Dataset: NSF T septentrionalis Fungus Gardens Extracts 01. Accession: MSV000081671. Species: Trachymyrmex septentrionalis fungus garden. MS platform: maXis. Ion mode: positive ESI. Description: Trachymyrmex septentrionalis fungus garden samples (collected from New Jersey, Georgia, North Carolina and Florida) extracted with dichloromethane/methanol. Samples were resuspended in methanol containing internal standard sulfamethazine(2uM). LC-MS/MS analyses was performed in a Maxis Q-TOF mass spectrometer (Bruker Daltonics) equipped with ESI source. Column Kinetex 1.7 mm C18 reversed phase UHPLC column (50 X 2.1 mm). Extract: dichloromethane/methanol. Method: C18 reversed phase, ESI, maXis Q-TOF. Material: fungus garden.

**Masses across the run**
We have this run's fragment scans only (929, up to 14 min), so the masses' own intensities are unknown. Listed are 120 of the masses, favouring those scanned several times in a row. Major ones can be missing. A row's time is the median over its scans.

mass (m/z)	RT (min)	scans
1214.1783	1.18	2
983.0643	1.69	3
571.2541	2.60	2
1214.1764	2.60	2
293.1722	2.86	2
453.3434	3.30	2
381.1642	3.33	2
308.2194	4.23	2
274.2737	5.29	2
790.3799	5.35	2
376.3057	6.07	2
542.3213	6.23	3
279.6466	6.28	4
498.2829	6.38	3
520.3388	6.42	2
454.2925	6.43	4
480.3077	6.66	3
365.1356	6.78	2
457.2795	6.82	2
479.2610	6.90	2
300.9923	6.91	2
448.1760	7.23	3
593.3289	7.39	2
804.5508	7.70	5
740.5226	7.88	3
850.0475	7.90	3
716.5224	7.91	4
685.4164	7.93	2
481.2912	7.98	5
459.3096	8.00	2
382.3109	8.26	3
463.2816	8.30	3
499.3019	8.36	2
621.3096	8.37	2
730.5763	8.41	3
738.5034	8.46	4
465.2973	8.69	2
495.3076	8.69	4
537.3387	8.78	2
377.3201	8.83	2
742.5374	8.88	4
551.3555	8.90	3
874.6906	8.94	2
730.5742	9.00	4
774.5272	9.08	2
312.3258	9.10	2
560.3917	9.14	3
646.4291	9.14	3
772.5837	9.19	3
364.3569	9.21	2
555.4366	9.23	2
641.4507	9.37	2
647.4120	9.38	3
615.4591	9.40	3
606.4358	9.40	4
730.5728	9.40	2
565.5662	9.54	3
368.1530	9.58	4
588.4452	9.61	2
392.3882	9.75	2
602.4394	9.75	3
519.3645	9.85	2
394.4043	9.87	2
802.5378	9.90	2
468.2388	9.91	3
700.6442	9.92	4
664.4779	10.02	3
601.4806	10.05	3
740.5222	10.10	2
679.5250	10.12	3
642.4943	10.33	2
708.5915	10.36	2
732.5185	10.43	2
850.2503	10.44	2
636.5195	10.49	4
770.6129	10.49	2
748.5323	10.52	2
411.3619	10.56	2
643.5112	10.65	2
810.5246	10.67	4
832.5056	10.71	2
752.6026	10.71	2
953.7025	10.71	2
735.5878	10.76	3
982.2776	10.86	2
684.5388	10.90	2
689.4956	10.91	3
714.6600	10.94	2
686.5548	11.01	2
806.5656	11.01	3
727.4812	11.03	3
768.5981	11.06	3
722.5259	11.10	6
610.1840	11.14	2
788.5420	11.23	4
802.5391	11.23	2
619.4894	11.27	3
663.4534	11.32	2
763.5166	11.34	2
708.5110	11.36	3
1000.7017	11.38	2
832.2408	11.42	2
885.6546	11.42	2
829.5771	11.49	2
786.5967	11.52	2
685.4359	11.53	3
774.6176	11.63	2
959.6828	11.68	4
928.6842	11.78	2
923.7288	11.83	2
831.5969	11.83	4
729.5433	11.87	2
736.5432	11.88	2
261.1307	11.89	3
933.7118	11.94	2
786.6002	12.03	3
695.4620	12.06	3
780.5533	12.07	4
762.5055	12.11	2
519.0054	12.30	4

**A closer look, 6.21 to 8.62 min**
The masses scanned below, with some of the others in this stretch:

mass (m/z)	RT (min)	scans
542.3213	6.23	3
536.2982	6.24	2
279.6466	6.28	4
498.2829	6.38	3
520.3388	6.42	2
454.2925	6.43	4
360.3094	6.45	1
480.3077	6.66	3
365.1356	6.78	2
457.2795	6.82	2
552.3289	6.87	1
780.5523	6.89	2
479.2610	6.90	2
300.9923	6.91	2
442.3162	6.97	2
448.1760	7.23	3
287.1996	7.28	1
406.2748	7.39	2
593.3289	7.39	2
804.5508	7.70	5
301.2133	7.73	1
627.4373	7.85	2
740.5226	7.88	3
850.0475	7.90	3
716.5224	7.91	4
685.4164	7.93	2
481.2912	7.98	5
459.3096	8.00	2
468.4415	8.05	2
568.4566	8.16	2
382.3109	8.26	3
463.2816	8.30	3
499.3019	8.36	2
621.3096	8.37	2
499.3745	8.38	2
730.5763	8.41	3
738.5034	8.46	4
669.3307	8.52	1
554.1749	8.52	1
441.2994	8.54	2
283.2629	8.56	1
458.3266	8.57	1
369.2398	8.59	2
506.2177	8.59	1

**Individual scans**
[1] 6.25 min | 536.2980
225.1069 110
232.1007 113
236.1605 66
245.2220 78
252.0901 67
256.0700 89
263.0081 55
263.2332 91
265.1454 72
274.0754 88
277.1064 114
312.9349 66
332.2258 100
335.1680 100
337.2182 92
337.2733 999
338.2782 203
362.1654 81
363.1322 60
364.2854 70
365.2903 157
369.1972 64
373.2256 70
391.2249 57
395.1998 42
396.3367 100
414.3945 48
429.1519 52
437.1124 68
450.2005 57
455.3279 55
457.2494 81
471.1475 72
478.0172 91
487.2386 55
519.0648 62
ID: Best ion formula, uncertain: C25H47NO9P+. Estimated probability 0.71.
Annotated peaks: 277.1064: C15H17O5+; 337.2733: C21H37O3+; 364.2854: C22H38NO3+; 365.2903: C19H41O6+; 391.2249: C19H36O6P+

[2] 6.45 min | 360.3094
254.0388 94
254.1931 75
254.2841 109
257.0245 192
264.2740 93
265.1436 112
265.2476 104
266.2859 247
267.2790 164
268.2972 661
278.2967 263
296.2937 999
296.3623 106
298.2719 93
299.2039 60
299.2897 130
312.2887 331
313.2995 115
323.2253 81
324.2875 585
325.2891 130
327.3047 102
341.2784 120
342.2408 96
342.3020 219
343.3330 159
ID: Best ion formula, uncertain: C20H42NO4+.

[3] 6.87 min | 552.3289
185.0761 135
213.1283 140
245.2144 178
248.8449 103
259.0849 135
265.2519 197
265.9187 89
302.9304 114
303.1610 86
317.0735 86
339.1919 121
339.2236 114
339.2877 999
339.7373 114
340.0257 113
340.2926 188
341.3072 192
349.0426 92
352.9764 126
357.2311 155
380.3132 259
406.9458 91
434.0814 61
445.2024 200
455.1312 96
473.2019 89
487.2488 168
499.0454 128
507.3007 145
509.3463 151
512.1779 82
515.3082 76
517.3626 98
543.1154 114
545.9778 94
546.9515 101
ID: Best ion formula, uncertain: C26H51NO9P+.

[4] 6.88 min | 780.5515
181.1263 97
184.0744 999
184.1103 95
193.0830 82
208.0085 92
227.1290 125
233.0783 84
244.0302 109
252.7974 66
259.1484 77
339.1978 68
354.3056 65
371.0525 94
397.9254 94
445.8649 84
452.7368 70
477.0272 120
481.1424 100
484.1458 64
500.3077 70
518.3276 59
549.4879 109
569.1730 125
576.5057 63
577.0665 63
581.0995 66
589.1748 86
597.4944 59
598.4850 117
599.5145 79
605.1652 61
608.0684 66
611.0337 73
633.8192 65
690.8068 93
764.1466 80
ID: Best ion formula, uncertain: C42H80NNaO8P+. This ion alone may not settle the call.

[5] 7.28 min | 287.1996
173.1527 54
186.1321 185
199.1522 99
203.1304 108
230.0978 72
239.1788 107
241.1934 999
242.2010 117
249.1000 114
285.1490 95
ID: Best ion formula, uncertain: C19H27O2+. This ion alone may not settle the call.

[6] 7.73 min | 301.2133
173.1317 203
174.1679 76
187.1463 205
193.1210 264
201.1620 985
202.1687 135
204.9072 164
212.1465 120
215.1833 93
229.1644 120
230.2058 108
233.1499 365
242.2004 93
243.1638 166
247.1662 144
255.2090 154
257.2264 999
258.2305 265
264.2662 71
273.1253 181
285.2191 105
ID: Precursor loses CH2O2 to 255.2090, C5H8 to 233.1499.

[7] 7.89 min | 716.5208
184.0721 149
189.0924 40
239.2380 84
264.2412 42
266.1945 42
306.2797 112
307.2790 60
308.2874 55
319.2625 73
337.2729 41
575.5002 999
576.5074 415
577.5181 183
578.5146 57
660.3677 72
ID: Ion formula C39H75NO8P+; adduct and structure open. Estimated probability 1.00. Class: Glycerophospholipids.
Annotated peaks: 306.2797: C20H36NO+; 319.2625: C21H35O2+; 337.2729: C21H37O3+; 575.5002: C37H67O4+; 577.5181: C37H69O4+

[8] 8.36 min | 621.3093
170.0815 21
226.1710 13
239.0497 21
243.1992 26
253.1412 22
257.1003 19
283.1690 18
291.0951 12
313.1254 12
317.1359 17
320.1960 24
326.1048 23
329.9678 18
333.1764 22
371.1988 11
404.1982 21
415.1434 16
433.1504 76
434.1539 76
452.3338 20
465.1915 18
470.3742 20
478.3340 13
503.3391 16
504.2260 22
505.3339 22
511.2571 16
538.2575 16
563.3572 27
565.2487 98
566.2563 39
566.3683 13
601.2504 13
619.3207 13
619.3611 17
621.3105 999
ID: Precursor loses C4H8 to 565.2487.

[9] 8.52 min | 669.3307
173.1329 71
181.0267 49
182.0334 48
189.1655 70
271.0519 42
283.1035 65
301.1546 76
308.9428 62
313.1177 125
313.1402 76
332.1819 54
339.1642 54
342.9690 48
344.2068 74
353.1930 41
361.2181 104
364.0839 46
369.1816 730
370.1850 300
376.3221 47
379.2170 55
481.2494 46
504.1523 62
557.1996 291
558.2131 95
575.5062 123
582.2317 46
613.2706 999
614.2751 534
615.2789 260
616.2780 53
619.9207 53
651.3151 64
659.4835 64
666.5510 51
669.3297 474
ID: Best ion formula, uncertain: C34H55O9P2+. This ion alone may not settle the call. Estimated probability 0.68.
Annotated peaks: 173.1329: C13H17+; 181.0267: C5H10O5P+; 271.0519: C15H12O3P+; 301.1546: C15H26O4P+; 369.1816: C19H30O5P+; 481.2494: C22H43O7P2+; 613.2706: C30H47O9P2+ (loss of C4H8); 614.2751: C30H48O9P2+•; 669.3297: precursor

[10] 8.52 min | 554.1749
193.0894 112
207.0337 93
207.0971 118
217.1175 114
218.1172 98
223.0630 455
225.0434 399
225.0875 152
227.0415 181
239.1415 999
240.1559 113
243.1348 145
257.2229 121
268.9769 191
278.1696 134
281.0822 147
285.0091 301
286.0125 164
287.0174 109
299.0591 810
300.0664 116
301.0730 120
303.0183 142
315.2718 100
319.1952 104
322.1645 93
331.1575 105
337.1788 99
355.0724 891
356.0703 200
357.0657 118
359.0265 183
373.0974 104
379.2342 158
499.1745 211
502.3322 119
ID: Reads as siloxane background ion. This scan alone may not settle the call. Estimated probability 0.91.

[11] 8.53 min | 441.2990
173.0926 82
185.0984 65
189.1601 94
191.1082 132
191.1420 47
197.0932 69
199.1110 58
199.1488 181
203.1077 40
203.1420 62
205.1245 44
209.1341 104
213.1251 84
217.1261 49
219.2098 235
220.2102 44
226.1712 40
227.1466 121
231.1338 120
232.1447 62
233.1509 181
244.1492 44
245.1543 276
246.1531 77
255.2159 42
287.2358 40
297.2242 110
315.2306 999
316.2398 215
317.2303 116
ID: Ion C28H41O4+, likely [M+H]+ of C28H40O4; structure open. This scan alone may not settle the call. Estimated probability 0.76.
Annotated peaks: 191.1420: C13H19O+; 199.1110: C14H15O+; 199.1488: C15H19+; 203.1420: C14H19O+; 219.2098: C16H27+; 245.1543: C16H21O2+; 287.2358: C20H31O+; 315.2306: C21H31O2+; 316.2398: C21H32O2+•
Ranked candidates for C28H40O4 [M+H]+: Jiangxienone, CC(C)C(C)C=CC(C)C1CCC2C(=CC(=O)OC3(C)CCC=CC3=O)C(=O)CCC21C (0.30); something else (0.70)

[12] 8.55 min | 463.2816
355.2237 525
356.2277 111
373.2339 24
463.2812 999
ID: Ion C28H40NaO4+, likely [M+Na]+ of C28H40O4; structure open. Estimated probability 0.76.
Annotated peaks: 355.2237: C21H32NaO3+; 373.2339: C21H34NaO4+ (loss of C7H6); 463.2812: precursor
Ranked candidates for C28H40O4 [M+Na]+: Jiangxienone, CC(C)C(C)C=CC(C)C1CCC2C(=CC(=O)OC3(C)CCC=CC3=O)C(=O)CCC21C (0.48); something else (0.52)

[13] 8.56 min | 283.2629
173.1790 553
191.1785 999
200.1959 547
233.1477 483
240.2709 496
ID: Best ion formula, uncertain: C18H35O2+. Some main peaks are unassigned, so the spectrum may be mixed.

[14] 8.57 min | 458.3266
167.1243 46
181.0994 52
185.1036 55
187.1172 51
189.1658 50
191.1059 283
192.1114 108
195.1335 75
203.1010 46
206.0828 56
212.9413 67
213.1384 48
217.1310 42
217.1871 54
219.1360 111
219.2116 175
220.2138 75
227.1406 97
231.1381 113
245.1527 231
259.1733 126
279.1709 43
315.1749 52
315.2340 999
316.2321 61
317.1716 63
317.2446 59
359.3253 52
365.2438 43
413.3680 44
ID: Appears at about the same time as scan 11, and the two masses fit one molecule, C28H40O4, as [M+H]+ there and [M+NH4]+ here. So this ion is probably C28H44NO4+.

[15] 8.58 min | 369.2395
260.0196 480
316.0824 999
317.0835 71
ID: Best ion formula, uncertain: C22H34NaO3+. This ion alone may not settle the call. Some main peaks are unassigned, so the spectrum may be mixed.

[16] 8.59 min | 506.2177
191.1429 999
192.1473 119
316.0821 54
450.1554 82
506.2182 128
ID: Best ion formula, uncertain: C30H36NO2S2+. Estimated probability 0.58.
Annotated peaks: 191.1429: C13H19O+; 316.0821: C17H18NOS2+; 450.1554: C26H28NO2S2+ (loss of C4H8); 506.2182: precursor

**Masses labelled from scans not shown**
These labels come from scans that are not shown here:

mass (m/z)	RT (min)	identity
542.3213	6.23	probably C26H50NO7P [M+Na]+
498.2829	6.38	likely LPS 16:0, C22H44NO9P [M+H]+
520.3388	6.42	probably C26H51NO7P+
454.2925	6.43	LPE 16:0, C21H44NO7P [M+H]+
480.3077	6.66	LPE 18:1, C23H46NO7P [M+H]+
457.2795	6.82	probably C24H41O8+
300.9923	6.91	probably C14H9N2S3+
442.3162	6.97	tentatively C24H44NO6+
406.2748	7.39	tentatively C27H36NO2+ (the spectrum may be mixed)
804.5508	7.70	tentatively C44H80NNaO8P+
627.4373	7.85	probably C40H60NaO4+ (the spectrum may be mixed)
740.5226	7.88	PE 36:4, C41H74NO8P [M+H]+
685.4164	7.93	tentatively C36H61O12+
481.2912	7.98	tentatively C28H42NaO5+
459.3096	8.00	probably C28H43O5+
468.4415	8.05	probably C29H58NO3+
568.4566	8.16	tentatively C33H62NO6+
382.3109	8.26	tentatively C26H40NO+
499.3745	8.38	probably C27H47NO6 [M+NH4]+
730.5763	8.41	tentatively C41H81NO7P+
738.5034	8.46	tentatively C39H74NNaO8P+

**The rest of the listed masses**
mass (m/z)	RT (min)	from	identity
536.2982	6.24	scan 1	tentatively C25H47NO9P+
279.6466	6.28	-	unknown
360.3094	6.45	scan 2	tentatively C20H42NO4+
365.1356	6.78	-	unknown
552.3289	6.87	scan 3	tentatively C26H51NO9P+
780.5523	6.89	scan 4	tentatively C42H80NNaO8P+
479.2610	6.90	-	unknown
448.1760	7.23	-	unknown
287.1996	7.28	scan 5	tentatively C19H27O2+
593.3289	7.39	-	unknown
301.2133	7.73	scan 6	unknown
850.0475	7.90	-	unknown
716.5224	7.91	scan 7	C39H75NO8P+
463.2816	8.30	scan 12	probably C28H40O4 [M+Na]+
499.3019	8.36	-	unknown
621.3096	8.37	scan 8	unknown
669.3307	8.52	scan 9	tentatively C34H55O9P2+
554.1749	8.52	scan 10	probably a siloxane background ion
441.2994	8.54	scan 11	probably C28H40O4 [M+H]+
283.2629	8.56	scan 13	tentatively C18H35O2+ (the spectrum may be mixed)
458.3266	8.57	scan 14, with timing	probably [M+NH4]+ of the molecule that gives 441.2994 (C28H40O4)
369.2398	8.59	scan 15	tentatively C22H34NaO3+ (the spectrum may be mixed)
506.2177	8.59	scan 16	tentatively C30H36NO2S2+

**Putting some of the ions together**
- At 8.54 min, 2 masses probably come from one molecule, C28H40O4: 441.2994 [M+H]+ and 458.3266 [M+NH4]+.